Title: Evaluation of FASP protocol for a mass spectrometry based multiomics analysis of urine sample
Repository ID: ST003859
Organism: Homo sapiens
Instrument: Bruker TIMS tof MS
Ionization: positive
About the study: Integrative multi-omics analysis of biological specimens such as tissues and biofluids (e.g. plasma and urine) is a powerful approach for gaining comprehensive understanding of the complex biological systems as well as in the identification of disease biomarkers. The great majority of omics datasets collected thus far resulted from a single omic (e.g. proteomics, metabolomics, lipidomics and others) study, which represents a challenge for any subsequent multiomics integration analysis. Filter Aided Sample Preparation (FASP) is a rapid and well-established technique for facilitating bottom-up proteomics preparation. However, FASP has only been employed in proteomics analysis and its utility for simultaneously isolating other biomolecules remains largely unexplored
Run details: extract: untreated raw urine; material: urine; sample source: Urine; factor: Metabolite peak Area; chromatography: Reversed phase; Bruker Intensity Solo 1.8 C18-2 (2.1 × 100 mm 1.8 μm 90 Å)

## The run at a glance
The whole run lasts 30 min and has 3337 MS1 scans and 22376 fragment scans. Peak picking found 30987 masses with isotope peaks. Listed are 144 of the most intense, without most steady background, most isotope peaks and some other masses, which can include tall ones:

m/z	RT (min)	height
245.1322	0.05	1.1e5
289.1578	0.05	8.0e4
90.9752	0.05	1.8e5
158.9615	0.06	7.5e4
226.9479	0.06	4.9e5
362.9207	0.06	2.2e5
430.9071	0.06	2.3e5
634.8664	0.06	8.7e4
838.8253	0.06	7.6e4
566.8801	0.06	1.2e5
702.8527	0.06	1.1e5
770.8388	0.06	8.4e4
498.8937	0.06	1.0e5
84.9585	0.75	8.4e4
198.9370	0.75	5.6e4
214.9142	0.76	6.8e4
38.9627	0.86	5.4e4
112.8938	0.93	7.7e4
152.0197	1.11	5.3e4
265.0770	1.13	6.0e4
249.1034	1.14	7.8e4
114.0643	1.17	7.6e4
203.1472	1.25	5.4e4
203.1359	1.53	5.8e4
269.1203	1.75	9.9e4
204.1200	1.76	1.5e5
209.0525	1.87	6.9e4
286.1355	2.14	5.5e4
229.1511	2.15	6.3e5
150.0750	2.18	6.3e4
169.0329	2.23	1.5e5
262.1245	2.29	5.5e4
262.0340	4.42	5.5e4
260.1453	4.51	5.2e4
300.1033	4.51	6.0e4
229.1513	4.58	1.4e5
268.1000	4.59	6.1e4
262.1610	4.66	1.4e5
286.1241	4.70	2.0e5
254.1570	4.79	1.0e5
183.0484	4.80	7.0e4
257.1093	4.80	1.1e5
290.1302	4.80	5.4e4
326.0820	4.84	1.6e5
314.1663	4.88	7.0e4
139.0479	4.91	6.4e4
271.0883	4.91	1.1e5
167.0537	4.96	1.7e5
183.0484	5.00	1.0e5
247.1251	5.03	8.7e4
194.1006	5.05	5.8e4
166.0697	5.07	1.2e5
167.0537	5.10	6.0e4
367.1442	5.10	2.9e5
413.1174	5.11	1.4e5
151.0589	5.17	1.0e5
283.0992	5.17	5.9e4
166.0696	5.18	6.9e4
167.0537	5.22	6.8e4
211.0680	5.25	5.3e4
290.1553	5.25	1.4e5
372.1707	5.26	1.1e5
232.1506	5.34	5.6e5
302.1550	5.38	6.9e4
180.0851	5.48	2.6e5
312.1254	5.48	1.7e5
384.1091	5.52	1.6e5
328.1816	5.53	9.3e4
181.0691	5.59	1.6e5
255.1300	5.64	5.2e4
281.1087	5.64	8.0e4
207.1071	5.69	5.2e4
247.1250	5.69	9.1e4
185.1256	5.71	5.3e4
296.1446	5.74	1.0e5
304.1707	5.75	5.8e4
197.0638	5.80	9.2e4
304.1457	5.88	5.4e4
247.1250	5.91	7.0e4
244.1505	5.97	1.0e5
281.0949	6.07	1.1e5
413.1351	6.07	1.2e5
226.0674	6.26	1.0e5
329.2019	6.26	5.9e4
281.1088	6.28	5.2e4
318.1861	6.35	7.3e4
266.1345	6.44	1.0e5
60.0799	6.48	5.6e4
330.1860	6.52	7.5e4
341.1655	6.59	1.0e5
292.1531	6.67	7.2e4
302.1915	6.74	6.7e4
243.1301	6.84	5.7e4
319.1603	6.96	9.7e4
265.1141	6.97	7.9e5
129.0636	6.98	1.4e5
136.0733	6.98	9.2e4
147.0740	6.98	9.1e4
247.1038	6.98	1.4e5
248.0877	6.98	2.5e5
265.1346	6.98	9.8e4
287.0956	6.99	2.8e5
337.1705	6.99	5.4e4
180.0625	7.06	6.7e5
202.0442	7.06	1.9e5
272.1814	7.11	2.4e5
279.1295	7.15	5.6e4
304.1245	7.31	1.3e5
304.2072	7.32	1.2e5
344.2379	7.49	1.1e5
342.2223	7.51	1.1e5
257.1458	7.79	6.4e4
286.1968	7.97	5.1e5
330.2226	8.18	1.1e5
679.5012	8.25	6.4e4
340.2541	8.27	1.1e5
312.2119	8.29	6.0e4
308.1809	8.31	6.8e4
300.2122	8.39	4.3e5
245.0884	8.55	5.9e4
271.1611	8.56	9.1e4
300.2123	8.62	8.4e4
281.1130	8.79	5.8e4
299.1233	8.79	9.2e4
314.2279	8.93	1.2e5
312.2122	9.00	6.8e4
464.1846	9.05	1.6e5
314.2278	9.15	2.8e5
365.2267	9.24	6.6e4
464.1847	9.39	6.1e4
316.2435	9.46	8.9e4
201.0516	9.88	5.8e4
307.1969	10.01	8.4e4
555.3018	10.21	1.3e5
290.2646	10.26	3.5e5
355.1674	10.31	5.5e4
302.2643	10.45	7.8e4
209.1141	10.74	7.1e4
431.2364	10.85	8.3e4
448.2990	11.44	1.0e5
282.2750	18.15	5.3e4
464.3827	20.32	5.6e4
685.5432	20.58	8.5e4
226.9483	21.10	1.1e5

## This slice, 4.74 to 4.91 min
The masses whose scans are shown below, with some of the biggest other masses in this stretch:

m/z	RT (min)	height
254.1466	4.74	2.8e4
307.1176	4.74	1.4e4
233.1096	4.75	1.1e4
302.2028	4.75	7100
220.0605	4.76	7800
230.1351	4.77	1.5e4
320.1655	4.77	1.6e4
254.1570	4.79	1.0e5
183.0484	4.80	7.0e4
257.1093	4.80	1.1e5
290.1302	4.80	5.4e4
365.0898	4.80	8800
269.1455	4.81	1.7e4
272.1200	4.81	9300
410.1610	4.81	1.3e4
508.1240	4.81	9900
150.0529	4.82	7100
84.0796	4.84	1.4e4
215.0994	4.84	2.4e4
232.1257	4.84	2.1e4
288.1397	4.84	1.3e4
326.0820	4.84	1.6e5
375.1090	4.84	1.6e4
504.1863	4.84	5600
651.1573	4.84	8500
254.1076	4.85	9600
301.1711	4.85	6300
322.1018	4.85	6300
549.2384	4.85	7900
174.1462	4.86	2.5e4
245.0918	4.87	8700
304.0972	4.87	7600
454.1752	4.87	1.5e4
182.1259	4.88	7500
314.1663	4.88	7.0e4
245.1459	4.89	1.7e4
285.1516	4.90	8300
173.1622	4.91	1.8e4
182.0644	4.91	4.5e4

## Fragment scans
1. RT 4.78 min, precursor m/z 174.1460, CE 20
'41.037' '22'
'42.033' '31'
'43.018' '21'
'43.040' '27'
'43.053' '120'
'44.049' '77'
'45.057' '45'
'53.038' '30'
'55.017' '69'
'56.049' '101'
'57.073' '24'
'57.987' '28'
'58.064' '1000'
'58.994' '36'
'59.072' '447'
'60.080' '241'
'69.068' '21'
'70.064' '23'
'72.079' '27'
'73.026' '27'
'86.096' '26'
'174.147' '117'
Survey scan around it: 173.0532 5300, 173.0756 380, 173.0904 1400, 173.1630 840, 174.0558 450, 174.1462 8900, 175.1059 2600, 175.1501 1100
Ion C9H20NO2+, likely [M+H]+ of C9H19NO2; structure open. Confidence 0.73. Likely class: Carboxylic acids and derivatives.
Peak formulas, by exact mass:
174.147 = C9H20NO2+ (precursor)
60.080 = C3H10N+
58.064 = C3H8N+
56.049 = C3H6N+
55.017 = C3H3O+
44.049 = C2H6N+
43.053 = C3H7+
Ranked candidates for C9H19NO2 [M+H]+:
0.25 [(1S)-1-carboxy-3-methylbutyl]-trimethylazanium, CC(C)CC(C(=O)[O-])[N+](C)(C)C
0.03 1-carboxypentyl(trimethyl)azanium, CCCCC(C(=O)[O-])[N+](C)(C)C (in silico)
0.72 other

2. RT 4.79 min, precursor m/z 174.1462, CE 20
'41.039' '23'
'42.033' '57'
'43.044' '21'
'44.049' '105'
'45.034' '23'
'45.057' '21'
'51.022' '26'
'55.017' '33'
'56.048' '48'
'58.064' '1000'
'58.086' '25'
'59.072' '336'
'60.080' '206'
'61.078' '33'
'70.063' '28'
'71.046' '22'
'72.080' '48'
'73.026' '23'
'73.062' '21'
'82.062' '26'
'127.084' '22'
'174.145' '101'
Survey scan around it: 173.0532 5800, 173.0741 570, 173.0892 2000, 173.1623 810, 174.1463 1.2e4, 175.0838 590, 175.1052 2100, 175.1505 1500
Ion C9H20NO2+, likely [M+H]+ of C9H19NO2; structure open. Confidence 0.73. Likely class: Carboxylic acids and derivatives.
Peak formulas, by exact mass:
72.080 = C4H10N+
60.080 = C3H10N+
58.064 = C3H8N+
56.048 = C3H6N+
44.049 = C2H6N+
42.033 = C2H4N+
Ranked candidates for C9H19NO2 [M+H]+:
0.25 [(1S)-1-carboxy-3-methylbutyl]-trimethylazanium, CC(C)CC(C(=O)[O-])[N+](C)(C)C
0.03 1-carboxypentyl(trimethyl)azanium, CCCCC(C(=O)[O-])[N+](C)(C)C (in silico)
0.72 other

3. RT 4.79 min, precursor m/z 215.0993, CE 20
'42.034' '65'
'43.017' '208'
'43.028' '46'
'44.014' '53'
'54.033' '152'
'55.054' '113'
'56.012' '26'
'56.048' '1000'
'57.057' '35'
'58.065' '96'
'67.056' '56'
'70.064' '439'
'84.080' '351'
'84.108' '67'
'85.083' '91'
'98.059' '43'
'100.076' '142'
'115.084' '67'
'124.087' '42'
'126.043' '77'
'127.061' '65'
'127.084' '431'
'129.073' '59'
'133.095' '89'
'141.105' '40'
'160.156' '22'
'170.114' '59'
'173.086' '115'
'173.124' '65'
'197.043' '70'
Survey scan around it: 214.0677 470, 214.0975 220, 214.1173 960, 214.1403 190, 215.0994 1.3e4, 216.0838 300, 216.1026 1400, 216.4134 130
Best ion formula, uncertain: C9H15N2O4+. This ion alone may not settle the call. Confidence 0.52.
Peak formulas, by exact mass:
133.095 = C5H13N2O2+
127.084 = C6H11N2O+
100.076 = C5H10NO+
98.059 = C5H8NO+
84.080 = C5H10N+
70.064 = C4H8N+
67.056 = C5H7+
58.065 = C3H8N+
56.048 = C3H6N+
55.054 = C4H7+
54.033 = C3H4N+
44.014 = CH2NO+
43.017 = C2H3O+
42.034 = C2H4N+

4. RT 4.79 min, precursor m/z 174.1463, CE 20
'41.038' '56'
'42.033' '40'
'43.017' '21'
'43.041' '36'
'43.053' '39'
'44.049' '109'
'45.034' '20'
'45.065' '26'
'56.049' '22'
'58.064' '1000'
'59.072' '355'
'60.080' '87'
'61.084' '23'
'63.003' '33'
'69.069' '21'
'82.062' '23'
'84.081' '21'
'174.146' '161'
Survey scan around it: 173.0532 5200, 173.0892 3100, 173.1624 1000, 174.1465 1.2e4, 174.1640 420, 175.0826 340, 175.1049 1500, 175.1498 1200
Ion C9H20NO2+, likely [M+H]+ of C9H19NO2; structure open. Confidence 0.73. Likely class: Carboxylic acids and derivatives.
Peak formulas, by exact mass:
60.080 = C3H10N+
58.064 = C3H8N+
44.049 = C2H6N+
42.033 = C2H4N+
41.038 = C3H5+
Ranked candidates for C9H19NO2 [M+H]+:
0.25 [(1S)-1-carboxy-3-methylbutyl]-trimethylazanium, CC(C)CC(C(=O)[O-])[N+](C)(C)C
0.03 1-carboxypentyl(trimethyl)azanium, CCCCC(C(=O)[O-])[N+](C)(C)C (in silico)
0.72 other

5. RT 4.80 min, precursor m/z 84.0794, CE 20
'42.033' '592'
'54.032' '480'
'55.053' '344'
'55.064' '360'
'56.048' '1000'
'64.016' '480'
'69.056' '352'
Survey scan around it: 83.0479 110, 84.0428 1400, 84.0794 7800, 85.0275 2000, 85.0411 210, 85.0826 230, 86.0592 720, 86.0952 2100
Appears at about the same time as scan 3, whose fragments include this mass, so it may be a piece broken off in the ion source. Going by this scan only: Ion C5H10N+, likely [M+H]+ of C5H9N; structure open. A better scan would help confirm this. Confidence 0.74.
Peak formulas, by exact mass:
56.048 = C3H6N+
55.053 = C4H7+
54.032 = C3H4N+
42.033 = C2H4N+

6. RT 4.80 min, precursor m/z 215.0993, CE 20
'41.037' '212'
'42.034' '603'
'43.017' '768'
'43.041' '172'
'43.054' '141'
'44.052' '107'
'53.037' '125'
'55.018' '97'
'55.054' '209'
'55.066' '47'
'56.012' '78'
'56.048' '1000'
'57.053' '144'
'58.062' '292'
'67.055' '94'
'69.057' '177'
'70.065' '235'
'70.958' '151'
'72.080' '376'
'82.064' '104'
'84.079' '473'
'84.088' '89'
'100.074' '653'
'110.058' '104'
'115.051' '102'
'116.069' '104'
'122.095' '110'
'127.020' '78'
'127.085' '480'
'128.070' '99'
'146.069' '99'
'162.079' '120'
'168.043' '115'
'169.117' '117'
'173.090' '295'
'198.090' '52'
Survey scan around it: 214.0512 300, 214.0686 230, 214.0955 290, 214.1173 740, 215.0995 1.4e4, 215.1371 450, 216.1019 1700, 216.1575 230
Neutral losses: C2H2O to 173.090. Small ions: 116.069 C5H10NO2+, 84.079 C5H10N+, 72.080 C4H10N+, 70.065 C4H8N+, 56.048 C3H6N+, 56.012 C2H2NO+, 55.054 C4H7+, 43.054 C3H7+, 43.017 C2H3O+, 42.034 C2H4N+, 41.037 C3H5+. Often a marker: 84.079 (lysine or pipecolate immonium), 70.065 (proline immonium); isomers are possible. Ranked ion formulas (unconfirmed): C9H15N2O4+ 0.17.

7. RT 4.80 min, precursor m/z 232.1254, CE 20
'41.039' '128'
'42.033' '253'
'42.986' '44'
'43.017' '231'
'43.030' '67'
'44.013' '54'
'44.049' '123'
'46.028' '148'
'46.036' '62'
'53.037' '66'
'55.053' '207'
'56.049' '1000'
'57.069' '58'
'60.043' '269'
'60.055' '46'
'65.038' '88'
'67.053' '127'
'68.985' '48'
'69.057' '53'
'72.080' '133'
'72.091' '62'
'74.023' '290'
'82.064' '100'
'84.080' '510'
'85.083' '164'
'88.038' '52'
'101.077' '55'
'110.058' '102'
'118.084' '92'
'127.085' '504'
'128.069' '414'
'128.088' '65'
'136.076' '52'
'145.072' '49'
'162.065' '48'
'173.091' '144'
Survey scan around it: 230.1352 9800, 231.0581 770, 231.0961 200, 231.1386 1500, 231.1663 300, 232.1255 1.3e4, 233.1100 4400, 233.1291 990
[M+H]+ of C9H17N3O4; a weak lead is N-acetylhomocitrulline, CC(=O)NC(CCCCNC(N)=O)C(=O)O or something close to it. Confidence 0.51.
Peak formulas, by exact mass:
173.091 = C7H13N2O3+
162.065 = C8H8N3O+
136.076 = C8H10NO+
128.069 = C6H10NO2+
127.085 = C6H11N2O+
118.084 = C5H12NO2+
110.058 = C6H8NO+
88.038 = C3H6NO2+
84.080 = C5H10N+
82.064 = C5H8N+
74.023 = C2H4NO2+
72.080 = C4H10N+
67.053 = C5H7+
65.038 = C5H5+
60.043 = C2H6NO+
57.069 = C4H9+
56.049 = C3H6N+
55.053 = C4H7+
53.037 = C4H5+
46.028 = CH4NO+
44.049 = C2H6N+
44.013 = CH2NO+
43.017 = C2H3O+
42.033 = C2H4N+
41.039 = C3H5+
Ranked candidates for C9H17N3O4 [M+H]+:
0.41 N-acetylhomocitrulline, CC(=O)NC(CCCCNC(N)=O)C(=O)O
0.04 CC(=O)NC(=O)NCCCCC(N)C(=O)O (in silico)
0.55 other

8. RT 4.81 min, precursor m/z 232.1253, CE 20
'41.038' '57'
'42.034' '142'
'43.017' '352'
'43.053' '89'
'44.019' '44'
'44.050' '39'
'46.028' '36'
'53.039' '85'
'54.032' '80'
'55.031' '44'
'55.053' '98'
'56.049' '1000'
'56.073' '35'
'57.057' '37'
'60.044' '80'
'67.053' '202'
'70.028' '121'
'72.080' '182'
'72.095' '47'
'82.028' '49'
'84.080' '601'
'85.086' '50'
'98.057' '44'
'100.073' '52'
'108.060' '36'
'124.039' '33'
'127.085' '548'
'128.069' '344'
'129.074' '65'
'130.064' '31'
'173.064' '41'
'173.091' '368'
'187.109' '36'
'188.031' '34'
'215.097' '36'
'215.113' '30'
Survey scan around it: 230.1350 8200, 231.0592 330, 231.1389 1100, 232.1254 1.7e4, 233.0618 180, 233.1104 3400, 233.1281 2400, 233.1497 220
[M+H]+ of C9H17N3O4; a weak lead is N-acetylhomocitrulline, CC(=O)NC(CCCCNC(N)=O)C(=O)O or something close to it. Confidence 0.51. Likely class: Carboxylic acids and derivatives.
Peak formulas, by exact mass:
173.091 = C7H13N2O3+
128.069 = C6H10NO2+
127.085 = C6H11N2O+
84.080 = C5H10N+
82.028 = C4H4NO+
72.080 = C4H10N+
70.028 = C3H4NO+
67.053 = C5H7+
60.044 = C2H6NO+
56.049 = C3H6N+
55.053 = C4H7+
54.032 = C3H4N+
53.039 = C4H5+
43.053 = C3H7+
43.017 = C2H3O+
42.034 = C2H4N+
41.038 = C3H5+
Ranked candidates for C9H17N3O4 [M+H]+:
0.41 N-acetylhomocitrulline, CC(=O)NC(CCCCNC(N)=O)C(=O)O
0.04 CC(=O)NC(=O)NCCCCC(N)C(=O)O (in silico)
0.55 other

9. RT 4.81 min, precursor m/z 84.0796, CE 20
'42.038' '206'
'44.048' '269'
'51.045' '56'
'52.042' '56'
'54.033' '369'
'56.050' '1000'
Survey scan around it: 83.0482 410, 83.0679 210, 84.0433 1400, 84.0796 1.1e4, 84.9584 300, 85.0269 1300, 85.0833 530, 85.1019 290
Comes out with scan 7, whose fragments include this mass, so it may be a piece broken off in the ion source. Going by this scan only: Best ion formula, uncertain: C5H10N+. Possibly formed in the source. Confidence 0.89.
Peak formulas, by exact mass:
56.050 = C3H6N+
54.033 = C3H4N+
44.048 = C2H6N+

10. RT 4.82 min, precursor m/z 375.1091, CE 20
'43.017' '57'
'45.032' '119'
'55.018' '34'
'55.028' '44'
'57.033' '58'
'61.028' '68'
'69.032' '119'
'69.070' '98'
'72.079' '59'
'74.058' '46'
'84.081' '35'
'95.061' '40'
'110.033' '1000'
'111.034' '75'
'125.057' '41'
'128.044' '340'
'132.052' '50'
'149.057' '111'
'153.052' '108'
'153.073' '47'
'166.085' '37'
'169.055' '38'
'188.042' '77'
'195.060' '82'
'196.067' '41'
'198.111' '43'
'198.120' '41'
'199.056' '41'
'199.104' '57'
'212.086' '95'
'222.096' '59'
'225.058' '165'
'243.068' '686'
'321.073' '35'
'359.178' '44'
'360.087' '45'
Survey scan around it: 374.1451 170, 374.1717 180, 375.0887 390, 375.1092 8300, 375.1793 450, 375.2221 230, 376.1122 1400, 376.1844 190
Best ion formula, uncertain: C13H19N4O9+. A better scan would help confirm this. Confidence 0.71.
Peak formulas, by exact mass:
225.058 = C7H13O8+
222.096 = C8H16NO6+
212.086 = C5H14N3O6+
199.056 = C4H11N2O7+
198.111 = C10H16NO3+
195.060 = C5H11N2O6+
128.044 = C4H6N3O2+
125.057 = C2H9N2O4+
110.033 = C4H4N3O+
72.079 = C4H10N+
69.070 = C5H9+
61.028 = C2H5O2+
57.033 = C3H5O+
55.028 = C2H3N2+
45.032 = C2H5O+
43.017 = C2H3O+
Ranked candidates for C13H18N4O9 [M+H]+:
0.32 Nc1c(C(=O)NC(CC(=O)O)C(=O)O)ncn1C1OC(CO)C(O)C1O
0.68 other

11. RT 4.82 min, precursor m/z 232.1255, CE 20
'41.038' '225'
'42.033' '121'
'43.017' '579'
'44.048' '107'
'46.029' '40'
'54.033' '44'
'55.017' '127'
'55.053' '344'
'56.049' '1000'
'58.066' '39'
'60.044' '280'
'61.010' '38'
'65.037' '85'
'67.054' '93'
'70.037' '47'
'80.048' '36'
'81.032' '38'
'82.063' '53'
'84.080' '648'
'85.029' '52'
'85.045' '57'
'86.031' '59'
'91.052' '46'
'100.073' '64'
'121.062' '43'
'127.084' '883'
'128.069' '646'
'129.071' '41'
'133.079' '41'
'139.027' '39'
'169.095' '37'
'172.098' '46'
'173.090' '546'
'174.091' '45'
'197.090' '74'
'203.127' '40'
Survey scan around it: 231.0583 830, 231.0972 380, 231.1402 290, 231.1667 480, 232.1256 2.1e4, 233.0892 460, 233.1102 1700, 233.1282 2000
[M+H]+ of C9H17N3O4; a weak lead is N-acetylhomocitrulline, CC(=O)NC(CCCCNC(N)=O)C(=O)O or something close to it. Confidence 0.51. Likely class: Carboxylic acids and derivatives.
Peak formulas, by exact mass:
197.090 = C9H13N2O3+
173.090 = C7H13N2O3+
172.098 = C8H14NO3+
128.069 = C6H10NO2+
127.084 = C6H11N2O+
91.052 = C7H7+
85.029 = C4H5O2+
84.080 = C5H10N+
82.063 = C5H8N+
67.054 = C5H7+
65.037 = C5H5+
60.044 = C2H6NO+
56.049 = C3H6N+
55.053 = C4H7+
55.017 = C3H3O+
54.033 = C3H4N+
44.048 = C2H6N+
43.017 = C2H3O+
42.033 = C2H4N+
41.038 = C3H5+
Ranked candidates for C9H17N3O4 [M+H]+:
0.41 N-acetylhomocitrulline, CC(=O)NC(CCCCNC(N)=O)C(=O)O
0.04 CC(=O)NC(=O)NCCCCC(N)C(=O)O (in silico)
0.55 other

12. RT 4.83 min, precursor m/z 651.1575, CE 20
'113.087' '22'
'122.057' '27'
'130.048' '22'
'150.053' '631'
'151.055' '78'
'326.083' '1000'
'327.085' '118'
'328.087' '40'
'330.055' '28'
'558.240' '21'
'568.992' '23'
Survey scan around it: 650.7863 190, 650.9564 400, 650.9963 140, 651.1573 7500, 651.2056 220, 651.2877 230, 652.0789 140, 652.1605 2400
Best ion formula, uncertain: C28H31N2O16+. Confidence 0.75. Likely class: Organooxygen compounds.
Peak formulas, by exact mass:
150.053 = C8H8NO2+

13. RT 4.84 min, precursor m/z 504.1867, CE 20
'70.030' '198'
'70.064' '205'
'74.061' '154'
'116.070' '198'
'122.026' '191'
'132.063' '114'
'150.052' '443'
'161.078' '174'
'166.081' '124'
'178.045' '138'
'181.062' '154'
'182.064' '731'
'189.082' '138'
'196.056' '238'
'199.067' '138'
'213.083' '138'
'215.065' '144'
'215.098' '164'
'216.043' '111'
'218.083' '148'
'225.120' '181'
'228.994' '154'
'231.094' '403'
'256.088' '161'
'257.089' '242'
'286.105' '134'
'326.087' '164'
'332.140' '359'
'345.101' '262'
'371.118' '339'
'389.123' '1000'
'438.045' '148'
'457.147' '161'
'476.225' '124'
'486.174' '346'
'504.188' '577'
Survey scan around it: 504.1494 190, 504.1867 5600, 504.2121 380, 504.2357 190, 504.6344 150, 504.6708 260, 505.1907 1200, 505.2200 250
Neutral losses: H2O to 486.174. Small ions: 132.063 C5H10NO3+, 116.070 C5H10NO2+, 74.061 C3H8NO+, 70.064 C4H8N+, 70.030 C3H4NO+. Often a marker: 70.064 (proline immonium); isomers are possible.

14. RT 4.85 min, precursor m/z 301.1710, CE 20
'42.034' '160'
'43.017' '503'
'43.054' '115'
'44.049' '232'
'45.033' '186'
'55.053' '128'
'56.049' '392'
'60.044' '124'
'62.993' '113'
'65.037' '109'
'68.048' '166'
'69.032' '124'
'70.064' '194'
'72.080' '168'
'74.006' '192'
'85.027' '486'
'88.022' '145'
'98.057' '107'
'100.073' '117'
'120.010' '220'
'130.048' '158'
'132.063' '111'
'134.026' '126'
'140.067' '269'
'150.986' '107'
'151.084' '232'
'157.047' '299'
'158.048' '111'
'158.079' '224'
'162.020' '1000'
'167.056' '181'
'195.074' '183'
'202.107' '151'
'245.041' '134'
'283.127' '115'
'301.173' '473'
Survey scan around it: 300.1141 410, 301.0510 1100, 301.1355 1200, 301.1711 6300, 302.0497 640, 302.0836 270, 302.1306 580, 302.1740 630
Small ions: 132.063 C5H10NO3+, 72.080 C4H10N+, 70.064 C4H8N+, 60.044 C2H6NO+, 56.049 C3H6N+, 55.053 C4H7+, 45.033 C2H5O+, 44.049 C2H6N+, 43.054 C3H7+, 43.017 C2H3O+, 42.034 C2H4N+. Often a marker: 70.064 (proline immonium); isomers are possible.

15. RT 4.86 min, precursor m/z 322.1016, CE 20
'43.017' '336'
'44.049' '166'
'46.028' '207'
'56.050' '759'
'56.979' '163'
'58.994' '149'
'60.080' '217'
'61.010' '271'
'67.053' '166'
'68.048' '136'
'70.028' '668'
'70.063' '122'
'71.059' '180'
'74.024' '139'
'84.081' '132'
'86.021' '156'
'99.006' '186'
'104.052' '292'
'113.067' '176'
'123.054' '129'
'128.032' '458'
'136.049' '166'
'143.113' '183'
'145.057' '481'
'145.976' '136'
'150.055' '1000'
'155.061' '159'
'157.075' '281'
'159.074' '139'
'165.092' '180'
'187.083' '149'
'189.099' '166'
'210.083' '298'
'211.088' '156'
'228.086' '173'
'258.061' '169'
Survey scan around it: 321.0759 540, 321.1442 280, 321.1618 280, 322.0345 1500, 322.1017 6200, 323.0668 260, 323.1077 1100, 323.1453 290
Small ions: 84.081 C5H10N+, 74.024 C2H4NO2+, 71.059 C3H7N2+, 70.063 C4H8N+, 70.028 C3H4NO+, 60.080 C3H10N+, 56.050 C3H6N+, 44.049 C2H6N+, 43.017 C2H3O+.

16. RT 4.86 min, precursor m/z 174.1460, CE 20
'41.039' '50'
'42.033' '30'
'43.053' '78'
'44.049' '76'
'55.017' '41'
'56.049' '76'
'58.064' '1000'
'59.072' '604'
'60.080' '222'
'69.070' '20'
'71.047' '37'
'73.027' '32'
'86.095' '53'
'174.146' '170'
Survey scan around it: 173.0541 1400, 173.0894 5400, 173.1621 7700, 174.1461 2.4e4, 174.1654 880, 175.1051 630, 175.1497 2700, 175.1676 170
Ion C9H20NO2+, likely [M+H]+ of C9H19NO2; structure open. Confidence 0.74. Likely class: Carboxylic acids and derivatives.
Peak formulas, by exact mass:
174.146 = C9H20NO2+ (precursor)
86.095 = C5H12N+
60.080 = C3H10N+
58.064 = C3H8N+
56.049 = C3H6N+
55.017 = C3H3O+
44.049 = C2H6N+
43.053 = C3H7+
41.039 = C3H5+
Ranked candidates for C9H19NO2 [M+H]+:
0.25 [(1S)-1-carboxy-3-methylbutyl]-trimethylazanium, CC(C)CC(C(=O)[O-])[N+](C)(C)C
0.03 1-carboxypentyl(trimethyl)azanium, CCCCC(C(=O)[O-])[N+](C)(C)C (in silico)
0.72 other

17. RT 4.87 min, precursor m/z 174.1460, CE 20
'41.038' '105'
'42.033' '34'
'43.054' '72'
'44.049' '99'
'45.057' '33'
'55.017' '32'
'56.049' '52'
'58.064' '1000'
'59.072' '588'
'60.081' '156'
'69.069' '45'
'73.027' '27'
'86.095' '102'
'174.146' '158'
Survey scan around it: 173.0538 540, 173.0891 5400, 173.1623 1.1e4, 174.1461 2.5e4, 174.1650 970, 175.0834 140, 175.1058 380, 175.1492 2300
Ion C9H20NO2+, likely [M+H]+ of C9H19NO2; structure open. Confidence 0.74. Likely class: Carboxylic acids and derivatives.
Peak formulas, by exact mass:
174.146 = C9H20NO2+ (precursor)
86.095 = C5H12N+
69.069 = C5H9+
60.081 = C3H10N+
58.064 = C3H8N+
56.049 = C3H6N+
44.049 = C2H6N+
43.054 = C3H7+
41.038 = C3H5+
Ranked candidates for C9H19NO2 [M+H]+:
0.25 [(1S)-1-carboxy-3-methylbutyl]-trimethylazanium, CC(C)CC(C(=O)[O-])[N+](C)(C)C
0.03 1-carboxypentyl(trimethyl)azanium, CCCCC(C(=O)[O-])[N+](C)(C)C (in silico)
0.72 other

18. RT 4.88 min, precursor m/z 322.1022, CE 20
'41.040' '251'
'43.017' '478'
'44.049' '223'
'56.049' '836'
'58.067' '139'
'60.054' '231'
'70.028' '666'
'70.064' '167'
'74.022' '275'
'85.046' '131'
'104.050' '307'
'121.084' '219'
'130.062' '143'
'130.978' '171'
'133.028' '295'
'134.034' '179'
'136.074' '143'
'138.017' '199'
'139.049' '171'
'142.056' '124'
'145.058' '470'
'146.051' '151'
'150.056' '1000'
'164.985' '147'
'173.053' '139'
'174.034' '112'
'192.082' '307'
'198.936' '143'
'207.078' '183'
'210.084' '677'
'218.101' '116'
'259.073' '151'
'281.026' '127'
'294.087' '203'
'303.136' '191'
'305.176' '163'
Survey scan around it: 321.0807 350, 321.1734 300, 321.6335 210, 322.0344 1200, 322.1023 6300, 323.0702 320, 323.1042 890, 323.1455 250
Small ions: 145.058 C5H9N2O3+, 121.084 C5H13O3+, 74.022 C2H4NO2+, 70.064 C4H8N+, 70.028 C3H4NO+, 56.049 C3H6N+, 44.049 C2H6N+, 43.017 C2H3O+, 41.040 C3H5+. Often a marker: 70.064 (proline immonium); isomers are possible.

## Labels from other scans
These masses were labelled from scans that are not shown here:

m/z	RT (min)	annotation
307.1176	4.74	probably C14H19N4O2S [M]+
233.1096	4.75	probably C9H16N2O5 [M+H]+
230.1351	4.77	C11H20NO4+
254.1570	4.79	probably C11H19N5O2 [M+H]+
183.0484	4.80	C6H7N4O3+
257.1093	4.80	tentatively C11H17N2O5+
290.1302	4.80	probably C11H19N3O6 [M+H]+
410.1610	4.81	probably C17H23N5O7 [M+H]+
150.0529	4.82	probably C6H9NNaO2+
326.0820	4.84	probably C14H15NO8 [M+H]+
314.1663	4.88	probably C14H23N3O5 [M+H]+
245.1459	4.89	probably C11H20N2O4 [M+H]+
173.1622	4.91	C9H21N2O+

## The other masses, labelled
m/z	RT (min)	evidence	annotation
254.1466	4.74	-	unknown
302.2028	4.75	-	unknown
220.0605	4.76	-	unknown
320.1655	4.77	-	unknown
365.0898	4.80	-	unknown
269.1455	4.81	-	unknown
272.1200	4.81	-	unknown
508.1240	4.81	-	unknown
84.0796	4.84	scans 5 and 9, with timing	C5H10N+, probably an in-source fragment of the molecule that gives 232.1257 (tentatively N-acetylhomocitrulline or an isomer)
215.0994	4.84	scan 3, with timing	probably [M+H-NH3]+ of the molecule that gives 232.1257 (tentatively N-acetylhomocitrulline or an isomer)
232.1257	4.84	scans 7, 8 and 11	tentatively N-acetylhomocitrulline or an isomer, C9H17N3O4 [M+H]+
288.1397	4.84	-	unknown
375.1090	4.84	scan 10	tentatively C13H19N4O9+
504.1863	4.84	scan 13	unknown
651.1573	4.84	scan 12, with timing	probably [2M+H]+ of the molecule that gives 326.0820 (C14H15NO8)
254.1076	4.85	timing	probably [M+Na]+ of the molecule that gives 232.1257 (tentatively N-acetylhomocitrulline or an isomer)
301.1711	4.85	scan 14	unknown
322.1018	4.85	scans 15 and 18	unknown
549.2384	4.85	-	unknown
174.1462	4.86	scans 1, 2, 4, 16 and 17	probably C9H19NO2 [M+H]+
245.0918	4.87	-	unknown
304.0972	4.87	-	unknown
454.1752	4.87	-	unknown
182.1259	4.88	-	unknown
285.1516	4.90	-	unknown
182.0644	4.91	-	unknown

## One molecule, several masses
- At 4.84 min, 4 masses probably come from one molecule, tentatively N-acetylhomocitrulline or an isomer (C9H17N3O4): 232.1257 [M+H]+, 254.1076 [M+Na]+, 215.0994 [M+H-NH3]+ and 84.0796 fragment.
- At 4.84 min, 2 masses probably come from one molecule, C14H15NO8: 326.0820 [M+H]+ and 651.1573 [2M+H]+.